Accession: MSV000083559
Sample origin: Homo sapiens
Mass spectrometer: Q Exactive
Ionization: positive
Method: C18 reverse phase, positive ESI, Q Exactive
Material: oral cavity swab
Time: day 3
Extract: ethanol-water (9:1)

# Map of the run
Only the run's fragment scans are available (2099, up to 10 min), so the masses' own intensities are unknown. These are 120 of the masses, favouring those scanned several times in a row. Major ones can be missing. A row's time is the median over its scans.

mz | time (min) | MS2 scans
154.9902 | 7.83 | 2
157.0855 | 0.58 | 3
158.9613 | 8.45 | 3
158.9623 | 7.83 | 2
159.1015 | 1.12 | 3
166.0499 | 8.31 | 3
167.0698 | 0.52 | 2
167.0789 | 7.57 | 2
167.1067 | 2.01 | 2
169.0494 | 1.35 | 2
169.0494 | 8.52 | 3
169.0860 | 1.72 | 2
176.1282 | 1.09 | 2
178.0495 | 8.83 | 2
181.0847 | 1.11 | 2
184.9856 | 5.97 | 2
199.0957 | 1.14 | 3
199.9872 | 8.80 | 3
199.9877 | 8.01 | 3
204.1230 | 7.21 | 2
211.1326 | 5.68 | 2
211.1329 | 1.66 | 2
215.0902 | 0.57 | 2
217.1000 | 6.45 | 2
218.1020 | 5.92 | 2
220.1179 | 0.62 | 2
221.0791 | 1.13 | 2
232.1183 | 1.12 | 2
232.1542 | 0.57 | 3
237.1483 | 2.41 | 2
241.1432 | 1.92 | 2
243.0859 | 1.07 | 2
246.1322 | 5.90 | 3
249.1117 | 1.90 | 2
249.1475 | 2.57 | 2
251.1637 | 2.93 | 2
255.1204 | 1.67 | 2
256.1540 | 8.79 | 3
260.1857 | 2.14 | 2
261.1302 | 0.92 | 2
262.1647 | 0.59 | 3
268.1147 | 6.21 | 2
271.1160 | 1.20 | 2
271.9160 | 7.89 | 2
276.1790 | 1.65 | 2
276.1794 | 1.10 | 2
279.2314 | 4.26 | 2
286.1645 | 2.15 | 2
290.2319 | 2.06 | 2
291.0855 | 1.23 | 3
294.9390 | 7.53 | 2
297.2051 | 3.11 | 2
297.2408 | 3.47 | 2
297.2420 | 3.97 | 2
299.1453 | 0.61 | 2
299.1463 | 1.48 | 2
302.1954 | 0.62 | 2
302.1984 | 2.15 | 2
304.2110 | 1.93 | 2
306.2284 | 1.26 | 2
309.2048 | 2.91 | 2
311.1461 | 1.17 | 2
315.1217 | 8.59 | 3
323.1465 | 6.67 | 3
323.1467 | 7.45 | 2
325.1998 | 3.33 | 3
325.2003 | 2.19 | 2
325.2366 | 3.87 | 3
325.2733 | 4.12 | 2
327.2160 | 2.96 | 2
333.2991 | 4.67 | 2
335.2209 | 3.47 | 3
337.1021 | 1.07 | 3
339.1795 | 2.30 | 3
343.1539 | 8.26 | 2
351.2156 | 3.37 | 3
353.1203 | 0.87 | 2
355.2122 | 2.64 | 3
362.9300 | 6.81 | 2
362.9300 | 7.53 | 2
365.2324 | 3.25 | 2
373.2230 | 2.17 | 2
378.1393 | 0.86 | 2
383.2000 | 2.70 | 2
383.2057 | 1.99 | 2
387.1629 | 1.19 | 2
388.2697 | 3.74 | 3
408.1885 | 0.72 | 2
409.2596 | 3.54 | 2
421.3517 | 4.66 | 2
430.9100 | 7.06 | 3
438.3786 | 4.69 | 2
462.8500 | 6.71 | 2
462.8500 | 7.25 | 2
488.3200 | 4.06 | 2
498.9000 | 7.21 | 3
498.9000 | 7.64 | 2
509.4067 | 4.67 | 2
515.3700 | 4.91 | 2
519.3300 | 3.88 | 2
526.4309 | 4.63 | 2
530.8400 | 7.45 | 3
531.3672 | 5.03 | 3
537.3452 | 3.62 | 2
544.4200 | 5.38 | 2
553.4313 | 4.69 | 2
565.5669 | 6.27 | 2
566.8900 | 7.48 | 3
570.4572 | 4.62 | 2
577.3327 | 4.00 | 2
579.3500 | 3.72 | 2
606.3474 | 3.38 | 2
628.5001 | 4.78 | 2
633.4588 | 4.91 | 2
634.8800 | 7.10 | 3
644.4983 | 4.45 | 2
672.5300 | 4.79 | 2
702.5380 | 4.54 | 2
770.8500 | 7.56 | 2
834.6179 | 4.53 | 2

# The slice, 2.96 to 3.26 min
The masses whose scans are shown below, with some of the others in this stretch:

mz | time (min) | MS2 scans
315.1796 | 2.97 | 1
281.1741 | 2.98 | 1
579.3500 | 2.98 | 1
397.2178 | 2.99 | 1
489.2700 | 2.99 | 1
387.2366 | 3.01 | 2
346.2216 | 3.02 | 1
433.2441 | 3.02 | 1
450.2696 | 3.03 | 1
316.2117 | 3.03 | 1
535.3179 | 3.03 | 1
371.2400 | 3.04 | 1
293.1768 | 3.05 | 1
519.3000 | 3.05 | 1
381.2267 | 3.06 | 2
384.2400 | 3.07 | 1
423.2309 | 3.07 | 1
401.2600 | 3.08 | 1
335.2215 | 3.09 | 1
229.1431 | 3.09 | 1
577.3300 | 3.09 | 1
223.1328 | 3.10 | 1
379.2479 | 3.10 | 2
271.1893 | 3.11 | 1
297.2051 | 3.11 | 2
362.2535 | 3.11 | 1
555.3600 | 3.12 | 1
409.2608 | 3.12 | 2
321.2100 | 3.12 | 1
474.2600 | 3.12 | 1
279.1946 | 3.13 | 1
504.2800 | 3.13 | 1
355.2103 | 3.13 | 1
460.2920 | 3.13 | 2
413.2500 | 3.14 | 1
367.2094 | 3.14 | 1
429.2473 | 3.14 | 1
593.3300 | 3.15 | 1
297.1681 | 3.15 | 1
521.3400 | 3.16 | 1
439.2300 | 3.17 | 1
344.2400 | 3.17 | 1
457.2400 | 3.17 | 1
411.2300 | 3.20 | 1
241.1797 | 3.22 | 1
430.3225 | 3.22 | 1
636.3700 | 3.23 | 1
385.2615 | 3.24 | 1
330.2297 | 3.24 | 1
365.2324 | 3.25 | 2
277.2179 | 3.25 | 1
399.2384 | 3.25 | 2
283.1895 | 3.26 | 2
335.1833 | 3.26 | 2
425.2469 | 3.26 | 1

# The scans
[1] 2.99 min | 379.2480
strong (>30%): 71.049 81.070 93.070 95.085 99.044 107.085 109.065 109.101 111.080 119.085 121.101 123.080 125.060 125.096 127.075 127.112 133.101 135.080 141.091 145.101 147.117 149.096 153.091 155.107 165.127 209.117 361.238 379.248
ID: Ion C22H35O5+, likely [M+H]+ of C22H34O5; structure open. Confidence 0.82.
Annotated peaks:
- 379.248 = C22H35O5+ (precursor)
- 361.238 = C22H33O4+ loss of H2O
- 209.117 = C12H17O3+
- 165.127 = C11H17O+
- 155.107 = C9H15O2+
- 147.117 = C11H15+
- 145.101 = C11H13+
- 141.091 = C8H13O2+
- 127.112 = C8H15O+
- 127.075 = C7H11O2+
- 125.060 = C7H9O2+
- 119.085 = C9H11+
- 111.080 = C7H11O+
- 109.101 = C8H13+
- 109.065 = C7H9O+
- 107.085 = C8H11+
- 99.044 = C5H7O2+
- 95.085 = C7H11+
- 93.070 = C7H9+
- 81.070 = C6H9+
- 71.049 = C4H7O+

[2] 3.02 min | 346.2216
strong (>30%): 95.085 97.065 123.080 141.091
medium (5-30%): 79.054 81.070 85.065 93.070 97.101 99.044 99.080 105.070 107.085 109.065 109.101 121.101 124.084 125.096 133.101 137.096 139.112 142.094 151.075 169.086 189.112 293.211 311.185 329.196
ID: Ion C17H32NO6+, likely [M+NH4]+ of C17H28O6; structure open. Confidence 0.92.
Annotated peaks:
- 329.196 = C17H29O6+ loss of NH3
- 311.185 = C17H27O5+ loss of H2O + NH3
- 189.112 = C9H17O4+
- 169.086 = C9H13O3+
- 151.075 = C9H11O2+
- 141.091 = C8H13O2+
- 139.112 = C9H15O+
- 109.101 = C8H13+
- 109.065 = C7H9O+
- 107.085 = C8H11+
- 105.070 = C8H9+
- 99.080 = C6H11O+
- 99.044 = C5H7O2+
- 97.101 = C7H13+
- 97.065 = C6H9O+
- 95.085 = C7H11+
- 93.070 = C7H9+
- 85.065 = C5H9O+
- 81.070 = C6H9+
- 79.054 = C6H7+

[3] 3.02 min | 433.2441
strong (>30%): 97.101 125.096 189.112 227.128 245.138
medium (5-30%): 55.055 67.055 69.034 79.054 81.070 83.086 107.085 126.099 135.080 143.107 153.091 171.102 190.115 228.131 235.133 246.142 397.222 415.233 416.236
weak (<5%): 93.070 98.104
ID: Best ion formula, uncertain: C21H37O9+.
Annotated peaks:
- 415.233 = C21H35O8+ loss of H2O
- 397.222 = C21H33O7+ loss of 2 H2O
- 245.138 = C12H21O5+
- 235.133 = C14H19O3+
- 227.128 = C12H19O4+
- 189.112 = C9H17O4+
- 171.102 = C9H15O3+
- 143.107 = C8H15O2+
- 107.085 = C8H11+
- 97.101 = C7H13+
- 93.070 = C7H9+
- 83.086 = C6H11+
- 81.070 = C6H9+
- 79.054 = C6H7+
- 69.034 = C4H5O+
- 67.055 = C5H7+
- 55.055 = C4H7+

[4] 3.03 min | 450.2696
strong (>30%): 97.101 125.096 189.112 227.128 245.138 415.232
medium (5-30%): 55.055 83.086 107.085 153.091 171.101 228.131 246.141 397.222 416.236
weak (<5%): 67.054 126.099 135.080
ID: Best ion formula, uncertain: C21H40NO9+.
Annotated peaks:
- 415.232 = C21H35O8+ loss of H2O + NH3
- 397.222 = C21H33O7+ loss of 2 H2O + NH3
- 245.138 = C12H21O5+
- 227.128 = C12H19O4+
- 189.112 = C9H17O4+
- 171.101 = C9H15O3+
- 107.085 = C8H11+
- 97.101 = C7H13+
- 83.086 = C6H11+
- 67.054 = C5H7+
- 55.055 = C4H7+

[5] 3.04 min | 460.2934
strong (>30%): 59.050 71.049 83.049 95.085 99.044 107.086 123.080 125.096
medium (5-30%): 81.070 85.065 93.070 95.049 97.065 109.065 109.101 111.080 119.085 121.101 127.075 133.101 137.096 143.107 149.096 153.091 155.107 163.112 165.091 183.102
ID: Ion C23H42NO8+, likely [M+NH4]+ of C23H38O8; structure open. Confidence 0.96.
Annotated peaks:
- 183.102 = C10H15O3+
- 165.091 = C10H13O2+
- 163.112 = C11H15O+
- 155.107 = C9H15O2+
- 143.107 = C8H15O2+
- 127.075 = C7H11O2+
- 119.085 = C9H11+
- 111.080 = C7H11O+
- 109.101 = C8H13+
- 109.065 = C7H9O+
- 107.086 = C8H11+
- 99.044 = C5H7O2+
- 97.065 = C6H9O+
- 95.085 = C7H11+
- 95.049 = C6H7O+
- 93.070 = C7H9+
- 85.065 = C5H9O+
- 83.049 = C5H7O+
- 81.070 = C6H9+
- 71.049 = C4H7O+
- 59.050 = C3H7O+

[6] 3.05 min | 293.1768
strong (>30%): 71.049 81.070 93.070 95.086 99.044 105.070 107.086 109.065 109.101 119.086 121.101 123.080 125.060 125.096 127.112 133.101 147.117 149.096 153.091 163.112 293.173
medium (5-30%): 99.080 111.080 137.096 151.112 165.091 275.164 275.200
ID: Composition C17H25O4+; not identified further. Confidence 0.99.
Annotated peaks:
- 293.173 = C17H25O4+ (precursor)
- 275.164 = C17H23O3+ loss of H2O
- 165.091 = C10H13O2+
- 163.112 = C11H15O+
- 151.112 = C10H15O+
- 147.117 = C11H15+
- 127.112 = C8H15O+
- 125.060 = C7H9O2+
- 119.086 = C9H11+
- 111.080 = C7H11O+
- 109.101 = C8H13+
- 109.065 = C7H9O+
- 107.086 = C8H11+
- 105.070 = C8H9+
- 99.080 = C6H11O+
- 99.044 = C5H7O2+
- 95.086 = C7H11+
- 93.070 = C7H9+
- 81.070 = C6H9+
- 71.049 = C4H7O+

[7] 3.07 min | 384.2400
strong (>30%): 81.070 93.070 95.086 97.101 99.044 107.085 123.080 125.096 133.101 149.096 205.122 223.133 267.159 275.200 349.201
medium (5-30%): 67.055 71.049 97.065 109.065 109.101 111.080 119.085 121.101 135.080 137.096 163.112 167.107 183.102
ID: Ion C20H34NO6+, likely [M+NH4]+ of C20H30O6; structure open. Confidence 0.94.
Annotated peaks:
- 349.201 = C20H29O5+ loss of H2O + NH3
- 275.200 = C18H27O2+
- 267.159 = C15H23O4+
- 223.133 = C13H19O3+
- 205.122 = C13H17O2+
- 183.102 = C10H15O3+
- 167.107 = C10H15O2+
- 163.112 = C11H15O+
- 119.085 = C9H11+
- 111.080 = C7H11O+
- 109.101 = C8H13+
- 109.065 = C7H9O+
- 107.085 = C8H11+
- 99.044 = C5H7O2+
- 97.101 = C7H13+
- 97.065 = C6H9O+
- 95.086 = C7H11+
- 93.070 = C7H9+
- 81.070 = C6H9+
- 71.049 = C4H7O+
- 67.055 = C5H7+

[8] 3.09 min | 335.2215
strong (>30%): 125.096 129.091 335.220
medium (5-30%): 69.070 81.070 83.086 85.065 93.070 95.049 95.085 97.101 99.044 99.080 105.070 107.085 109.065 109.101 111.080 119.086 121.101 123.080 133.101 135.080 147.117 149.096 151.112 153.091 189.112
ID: Best ion formula, uncertain: C20H31O4+. Confidence 0.64.
Annotated peaks:
- 335.220 = C20H31O4+ (precursor)
- 189.112 = C9H17O4+
- 151.112 = C10H15O+
- 147.117 = C11H15+
- 129.091 = C7H13O2+
- 119.086 = C9H11+
- 111.080 = C7H11O+
- 109.101 = C8H13+
- 109.065 = C7H9O+
- 107.085 = C8H11+
- 105.070 = C8H9+
- 99.080 = C6H11O+
- 99.044 = C5H7O2+
- 97.101 = C7H13+
- 95.085 = C7H11+
- 95.049 = C6H7O+
- 93.070 = C7H9+
- 85.065 = C5H9O+
- 83.086 = C6H11+
- 81.070 = C6H9+
- 69.070 = C5H9+

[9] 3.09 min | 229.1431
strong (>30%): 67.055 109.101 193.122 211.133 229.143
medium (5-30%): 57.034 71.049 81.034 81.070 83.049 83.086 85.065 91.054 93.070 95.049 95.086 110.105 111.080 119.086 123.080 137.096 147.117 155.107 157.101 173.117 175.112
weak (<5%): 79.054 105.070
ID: Ion C12H21O4+, likely [M+H]+ of C12H20O4; structure open. Confidence 0.92.
Annotated peaks:
- 229.143 = C12H21O4+ (precursor)
- 211.133 = C12H19O3+ loss of H2O
- 193.122 = C12H17O2+ loss of 2 H2O
- 175.112 = C12H15O+ loss of 3 H2O
- 173.117 = C9H17O3+ loss of C3H4O
- 157.101 = C12H13+
- 155.107 = C9H15O2+ loss of C3H6O2
- 147.117 = C11H15+
- 119.086 = C9H11+
- 111.080 = C7H11O+
- 109.101 = C8H13+
- 105.070 = C8H9+
- 95.086 = C7H11+
- 95.049 = C6H7O+
- 93.070 = C7H9+
- 91.054 = C7H7+
- 85.065 = C5H9O+
- 83.086 = C6H11+
- 83.049 = C5H7O+
- 81.070 = C6H9+
- 81.034 = C5H5O+
- 79.054 = C6H7+
- 71.049 = C4H7O+
- 67.055 = C5H7+
- 57.034 = C3H5O+

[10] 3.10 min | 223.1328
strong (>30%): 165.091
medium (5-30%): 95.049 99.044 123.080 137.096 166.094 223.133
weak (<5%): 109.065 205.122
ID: Ion C13H19O3+, likely [M+H]+ of C13H18O3; structure open. Confidence 0.91.
Candidates for C13H18O3 [M+H]+, with the chance of each:
- 2,5,7,8-tetramethyl-3,4-dihydrochromene-2,6-diol, Cc1c(C)c2c(c(C)c1O)CCC(C)(O)O2 (0.10)
- other (0.90)
Annotated peaks:
- 223.133 = C13H19O3+ (precursor)
- 205.122 = C13H17O2+ loss of H2O
- 165.091 = C10H13O2+ loss of C3H6O
- 109.065 = C7H9O+
- 99.044 = C5H7O2+
- 95.049 = C6H7O+

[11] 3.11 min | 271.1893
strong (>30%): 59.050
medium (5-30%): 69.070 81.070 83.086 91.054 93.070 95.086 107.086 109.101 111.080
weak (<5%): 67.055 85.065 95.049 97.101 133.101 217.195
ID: Ion C15H27O4+, likely [M+H]+ of C15H26O4; structure open. Confidence 0.92.
Annotated peaks:
- 111.080 = C7H11O+
- 109.101 = C8H13+
- 107.086 = C8H11+
- 97.101 = C7H13+
- 95.086 = C7H11+
- 95.049 = C6H7O+
- 93.070 = C7H9+
- 91.054 = C7H7+
- 85.065 = C5H9O+
- 83.086 = C6H11+
- 81.070 = C6H9+
- 69.070 = C5H9+
- 67.055 = C5H7+
- 59.050 = C3H7O+

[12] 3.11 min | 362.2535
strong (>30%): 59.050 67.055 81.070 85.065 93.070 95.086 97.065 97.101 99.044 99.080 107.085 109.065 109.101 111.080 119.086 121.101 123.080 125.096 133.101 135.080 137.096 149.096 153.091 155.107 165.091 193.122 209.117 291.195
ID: Ion C18H36NO6+, likely [M+NH4]+ of C18H32O6; structure open. Confidence 0.97.
Annotated peaks:
- 291.195 = C18H27O3+
- 193.122 = C12H17O2+
- 165.091 = C10H13O2+
- 155.107 = C9H15O2+
- 119.086 = C9H11+
- 111.080 = C7H11O+
- 109.101 = C8H13+
- 109.065 = C7H9O+
- 107.085 = C8H11+
- 99.080 = C6H11O+
- 99.044 = C5H7O2+
- 97.101 = C7H13+
- 97.065 = C6H9O+
- 95.086 = C7H11+
- 93.070 = C7H9+
- 85.065 = C5H9O+
- 81.070 = C6H9+
- 67.055 = C5H7+
- 59.050 = C3H7O+

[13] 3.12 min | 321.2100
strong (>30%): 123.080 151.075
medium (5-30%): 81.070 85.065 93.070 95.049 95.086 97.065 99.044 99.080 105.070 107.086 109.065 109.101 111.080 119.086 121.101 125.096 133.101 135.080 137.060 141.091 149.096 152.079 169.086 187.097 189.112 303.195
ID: Low-mass fragments fit 119.086 C9H11+, 109.101 C8H13+, 107.086 C8H11+, 105.070 C8H9+, 95.086 C7H11+, 93.070 C7H9+, 81.070 C6H9+. Candidate ion formulas, none certain: C16H33O4S+ 0.49. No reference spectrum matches.

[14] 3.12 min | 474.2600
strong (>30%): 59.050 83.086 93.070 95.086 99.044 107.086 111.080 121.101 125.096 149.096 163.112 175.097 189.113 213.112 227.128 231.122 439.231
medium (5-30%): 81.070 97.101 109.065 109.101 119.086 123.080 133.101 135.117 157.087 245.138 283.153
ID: Best ion formula, uncertain: C21H42NNaO7P+. The call may need more than this one scan. Confidence 0.65.
Annotated peaks:
- 227.128 = C12H19O4+
- 213.112 = C11H17O4+
- 189.113 = C9H17O4+
- 175.097 = C8H15O4+
- 163.112 = C11H15O+
- 157.087 = C8H13O3+
- 135.117 = C10H15+
- 119.086 = C9H11+
- 111.080 = C7H11O+
- 109.101 = C8H13+
- 109.065 = C7H9O+
- 107.086 = C8H11+
- 99.044 = C5H7O2+
- 97.101 = C7H13+
- 95.086 = C7H11+
- 93.070 = C7H9+
- 83.086 = C6H11+
- 81.070 = C6H9+
- 59.050 = C3H7O+

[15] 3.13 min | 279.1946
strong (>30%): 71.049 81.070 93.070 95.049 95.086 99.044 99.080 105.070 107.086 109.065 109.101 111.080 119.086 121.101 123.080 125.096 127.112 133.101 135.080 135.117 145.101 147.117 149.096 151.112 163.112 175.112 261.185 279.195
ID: Best ion formula, uncertain: C17H27O3+. Confidence 0.80.
Annotated peaks:
- 279.195 = C17H27O3+ (precursor)
- 261.185 = C17H25O2+ loss of H2O
- 175.112 = C12H15O+
- 163.112 = C11H15O+
- 151.112 = C10H15O+
- 147.117 = C11H15+
- 145.101 = C11H13+
- 135.117 = C10H15+
- 127.112 = C8H15O+
- 119.086 = C9H11+
- 111.080 = C7H11O+
- 109.101 = C8H13+
- 109.065 = C7H9O+
- 107.086 = C8H11+
- 105.070 = C8H9+
- 99.080 = C6H11O+
- 99.044 = C5H7O2+
- 95.086 = C7H11+
- 95.049 = C6H7O+
- 93.070 = C7H9+
- 81.070 = C6H9+
- 71.049 = C4H7O+

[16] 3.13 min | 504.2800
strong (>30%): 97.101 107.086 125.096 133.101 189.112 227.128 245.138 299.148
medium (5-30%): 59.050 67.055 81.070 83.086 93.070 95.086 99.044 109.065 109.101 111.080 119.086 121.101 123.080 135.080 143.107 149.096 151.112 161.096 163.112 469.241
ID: Mass differences fit H2O + NH3 to 469.241. Low-mass fragments fit 119.086 C9H11+, 109.101 C8H13+, 107.086 C8H11+, 97.101 C7H13+, 95.086 C7H11+, 93.070 C7H9+, 83.086 C6H11+, 81.070 C6H9+, 67.055 C5H7+, 59.050 C3H7O+. Candidate ion formulas, none certain: C24H42NO10+ 0.25. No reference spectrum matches.

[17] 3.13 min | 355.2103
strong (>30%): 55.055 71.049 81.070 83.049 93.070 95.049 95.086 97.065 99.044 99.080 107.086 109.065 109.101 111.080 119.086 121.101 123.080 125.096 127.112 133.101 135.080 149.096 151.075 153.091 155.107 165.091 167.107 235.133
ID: Ion C19H31O6+, likely [M+H]+ of C19H30O6; structure open. Confidence 0.84.
Annotated peaks:
- 235.133 = C14H19O3+
- 167.107 = C10H15O2+
- 165.091 = C10H13O2+
- 155.107 = C9H15O2+
- 151.075 = C9H11O2+
- 127.112 = C8H15O+
- 119.086 = C9H11+
- 111.080 = C7H11O+
- 109.101 = C8H13+
- 109.065 = C7H9O+
- 107.086 = C8H11+
- 99.080 = C6H11O+
- 99.044 = C5H7O2+
- 97.065 = C6H9O+
- 95.086 = C7H11+
- 95.049 = C6H7O+
- 93.070 = C7H9+
- 83.049 = C5H7O+
- 81.070 = C6H9+
- 71.049 = C4H7O+
- 55.055 = C4H7+

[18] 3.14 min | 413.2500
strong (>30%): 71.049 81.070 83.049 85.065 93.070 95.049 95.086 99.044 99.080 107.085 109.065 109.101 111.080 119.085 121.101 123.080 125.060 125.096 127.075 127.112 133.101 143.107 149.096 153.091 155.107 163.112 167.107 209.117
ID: Best ion formula, uncertain: C22H37O7+. The call may need more than this one scan. Confidence 0.64.
Annotated peaks:
- 209.117 = C12H17O3+
- 167.107 = C10H15O2+
- 163.112 = C11H15O+
- 155.107 = C9H15O2+
- 143.107 = C8H15O2+
- 127.112 = C8H15O+
- 127.075 = C7H11O2+
- 125.060 = C7H9O2+
- 119.085 = C9H11+
- 111.080 = C7H11O+
- 109.101 = C8H13+
- 109.065 = C7H9O+
- 107.085 = C8H11+
- 99.080 = C6H11O+
- 99.044 = C5H7O2+
- 95.086 = C7H11+
- 95.049 = C6H7O+
- 93.070 = C7H9+
- 85.065 = C5H9O+
- 83.049 = C5H7O+
- 81.070 = C6H9+
- 71.049 = C4H7O+

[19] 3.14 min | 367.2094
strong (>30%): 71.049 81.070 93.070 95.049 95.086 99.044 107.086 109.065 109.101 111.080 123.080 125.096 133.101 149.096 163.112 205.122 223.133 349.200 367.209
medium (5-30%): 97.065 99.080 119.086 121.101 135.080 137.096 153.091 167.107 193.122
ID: Elutes with scan 12, and together they fit one molecule, C18H32O6, as [M+NH4]+ there and [M+Na]+ here. The ion is then C18H32NaO6+.
Annotated peaks:
- 367.209 = C18H32NaO6+ (precursor)
- 349.200 = C18H30NaO5+ loss of H2O
- 223.133 = C13H19O3+
- 193.122 = C12H17O2+
- 167.107 = C10H15O2+
- 163.112 = C11H15O+
- 119.086 = C9H11+
- 111.080 = C7H11O+
- 109.101 = C8H13+
- 109.065 = C7H9O+
- 107.086 = C8H11+
- 99.080 = C6H11O+
- 99.044 = C5H7O2+
- 97.065 = C6H9O+
- 95.086 = C7H11+
- 95.049 = C6H7O+
- 93.070 = C7H9+
- 81.070 = C6H9+
- 71.049 = C4H7O+

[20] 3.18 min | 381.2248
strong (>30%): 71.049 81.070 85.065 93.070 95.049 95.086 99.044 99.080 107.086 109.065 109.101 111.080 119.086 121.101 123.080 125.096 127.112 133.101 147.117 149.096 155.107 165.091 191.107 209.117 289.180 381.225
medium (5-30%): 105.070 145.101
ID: Best ion formula, uncertain: C21H33O6+. Confidence 0.64.
Annotated peaks:
- 381.225 = C21H33O6+ (precursor)
- 289.180 = C18H25O3+ loss of C3H8O3
- 209.117 = C12H17O3+
- 191.107 = C12H15O2+
- 165.091 = C10H13O2+
- 155.107 = C9H15O2+
- 147.117 = C11H15+
- 145.101 = C11H13+
- 127.112 = C8H15O+
- 119.086 = C9H11+
- 111.080 = C7H11O+
- 109.101 = C8H13+
- 109.065 = C7H9O+
- 107.086 = C8H11+
- 105.070 = C8H9+
- 99.080 = C6H11O+
- 99.044 = C5H7O2+
- 95.086 = C7H11+
- 95.049 = C6H7O+
- 93.070 = C7H9+
- 85.065 = C5H9O+
- 81.070 = C6H9+
- 71.049 = C4H7O+

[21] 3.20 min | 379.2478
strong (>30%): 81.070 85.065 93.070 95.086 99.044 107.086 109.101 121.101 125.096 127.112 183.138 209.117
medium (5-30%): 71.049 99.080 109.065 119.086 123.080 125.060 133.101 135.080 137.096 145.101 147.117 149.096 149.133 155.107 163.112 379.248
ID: Ion C22H35O5+, likely [M+H]+ of C22H34O5; structure open. Confidence 0.84.
Annotated peaks:
- 379.248 = C22H35O5+ (precursor)
- 209.117 = C12H17O3+
- 183.138 = C11H19O2+
- 163.112 = C11H15O+
- 155.107 = C9H15O2+
- 149.133 = C11H17+
- 147.117 = C11H15+
- 145.101 = C11H13+
- 127.112 = C8H15O+
- 125.060 = C7H9O2+
- 119.086 = C9H11+
- 109.101 = C8H13+
- 109.065 = C7H9O+
- 107.086 = C8H11+
- 99.080 = C6H11O+
- 99.044 = C5H7O2+
- 95.086 = C7H11+
- 93.070 = C7H9+
- 85.065 = C5H9O+
- 81.070 = C6H9+
- 71.049 = C4H7O+

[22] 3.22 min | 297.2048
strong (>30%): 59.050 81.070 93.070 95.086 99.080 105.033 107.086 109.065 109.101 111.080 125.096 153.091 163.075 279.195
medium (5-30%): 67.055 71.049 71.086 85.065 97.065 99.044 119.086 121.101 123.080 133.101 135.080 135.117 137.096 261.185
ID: Composition C17H29O4+; not identified further. This scan alone may not settle the call. Confidence 0.98.
Annotated peaks:
- 279.195 = C17H27O3+ loss of H2O
- 261.185 = C17H25O2+ loss of 2 H2O
- 163.075 = C10H11O2+
- 135.117 = C10H15+
- 119.086 = C9H11+
- 111.080 = C7H11O+
- 109.101 = C8H13+
- 109.065 = C7H9O+
- 107.086 = C8H11+
- 105.033 = C7H5O+
- 99.080 = C6H11O+
- 99.044 = C5H7O2+
- 97.065 = C6H9O+
- 95.086 = C7H11+
- 93.070 = C7H9+
- 85.065 = C5H9O+
- 81.070 = C6H9+
- 71.086 = C5H11+
- 71.049 = C4H7O+
- 67.055 = C5H7+
- 59.050 = C3H7O+

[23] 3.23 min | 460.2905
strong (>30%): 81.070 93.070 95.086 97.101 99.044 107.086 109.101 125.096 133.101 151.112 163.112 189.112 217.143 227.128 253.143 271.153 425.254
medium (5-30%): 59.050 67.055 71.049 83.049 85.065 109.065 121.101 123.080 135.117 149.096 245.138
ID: Ion C23H42NO8+, likely [M+NH4]+ of C23H38O8; structure open. Confidence 0.92.
Annotated peaks:
- 425.254 = C23H37O7+ loss of H2O + NH3
- 271.153 = C14H23O5+
- 253.143 = C14H21O4+
- 245.138 = C12H21O5+
- 227.128 = C12H19O4+
- 217.143 = C11H21O4+
- 189.112 = C9H17O4+
- 163.112 = C11H15O+
- 151.112 = C10H15O+
- 135.117 = C10H15+
- 109.101 = C8H13+
- 109.065 = C7H9O+
- 107.086 = C8H11+
- 99.044 = C5H7O2+
- 97.101 = C7H13+
- 95.086 = C7H11+
- 93.070 = C7H9+
- 85.065 = C5H9O+
- 83.049 = C5H7O+
- 81.070 = C6H9+
- 71.049 = C4H7O+
- 67.055 = C5H7+
- 59.050 = C3H7O+

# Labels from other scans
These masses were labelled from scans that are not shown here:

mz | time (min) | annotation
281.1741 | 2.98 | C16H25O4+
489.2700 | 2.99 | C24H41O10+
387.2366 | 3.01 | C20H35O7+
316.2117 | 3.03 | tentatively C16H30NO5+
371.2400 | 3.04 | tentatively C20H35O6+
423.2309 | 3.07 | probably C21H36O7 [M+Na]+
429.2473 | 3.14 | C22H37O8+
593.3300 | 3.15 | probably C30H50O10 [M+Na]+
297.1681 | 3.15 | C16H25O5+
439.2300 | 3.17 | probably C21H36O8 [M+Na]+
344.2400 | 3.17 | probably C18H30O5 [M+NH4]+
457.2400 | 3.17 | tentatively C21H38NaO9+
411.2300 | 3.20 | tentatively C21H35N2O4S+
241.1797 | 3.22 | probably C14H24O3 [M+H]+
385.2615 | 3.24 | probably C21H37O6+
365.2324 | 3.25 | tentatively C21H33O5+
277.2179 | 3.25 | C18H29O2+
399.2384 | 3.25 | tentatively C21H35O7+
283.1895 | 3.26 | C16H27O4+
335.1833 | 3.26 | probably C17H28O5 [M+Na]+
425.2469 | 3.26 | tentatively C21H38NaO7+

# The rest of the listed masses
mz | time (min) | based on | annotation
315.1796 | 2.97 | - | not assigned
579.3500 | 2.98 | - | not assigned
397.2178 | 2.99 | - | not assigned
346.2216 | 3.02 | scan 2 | probably C17H28O6 [M+NH4]+
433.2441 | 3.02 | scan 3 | tentatively C21H37O9+
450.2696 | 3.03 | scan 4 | tentatively C21H40NO9+
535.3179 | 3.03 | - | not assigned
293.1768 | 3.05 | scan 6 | C17H25O4+
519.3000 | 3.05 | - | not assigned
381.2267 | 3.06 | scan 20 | tentatively C21H33O6+
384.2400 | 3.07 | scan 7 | probably C20H30O6 [M+NH4]+
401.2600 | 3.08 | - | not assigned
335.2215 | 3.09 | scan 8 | tentatively C20H31O4+
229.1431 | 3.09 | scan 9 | probably C12H20O4 [M+H]+
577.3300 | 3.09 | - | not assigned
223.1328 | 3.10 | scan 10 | probably C13H18O3 [M+H]+
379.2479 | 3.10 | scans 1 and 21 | probably C22H34O5 [M+H]+
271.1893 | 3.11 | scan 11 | probably C15H26O4 [M+H]+
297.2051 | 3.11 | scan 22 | probably C17H29O4+
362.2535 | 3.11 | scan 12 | probably C18H32O6 [M+NH4]+
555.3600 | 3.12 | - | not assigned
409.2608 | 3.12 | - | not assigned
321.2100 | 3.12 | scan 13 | not assigned
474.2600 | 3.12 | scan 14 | tentatively C21H42NNaO7P+
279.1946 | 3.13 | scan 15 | tentatively C17H27O3+
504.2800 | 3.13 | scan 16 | not assigned
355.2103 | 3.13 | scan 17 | probably C19H30O6 [M+H]+
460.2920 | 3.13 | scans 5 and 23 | probably C23H38O8 [M+NH4]+
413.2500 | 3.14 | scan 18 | tentatively C22H37O7+
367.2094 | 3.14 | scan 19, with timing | probably [M+Na]+ of the molecule that gives 362.2535 (C18H32O6)
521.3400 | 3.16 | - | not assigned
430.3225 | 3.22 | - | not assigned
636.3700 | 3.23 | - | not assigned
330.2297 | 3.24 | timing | probably [M+NH4]+ of the molecule that gives 335.1833 (C17H28O5)

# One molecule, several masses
- At 3.11 min, 2 masses probably come from one molecule, C18H32O6: 362.2535 [M+NH4]+ and 367.2094 [M+Na]+.
- At 3.26 min, 2 masses probably come from one molecule, C17H28O5: 335.1833 [M+Na]+ and 330.2297 [M+NH4]+.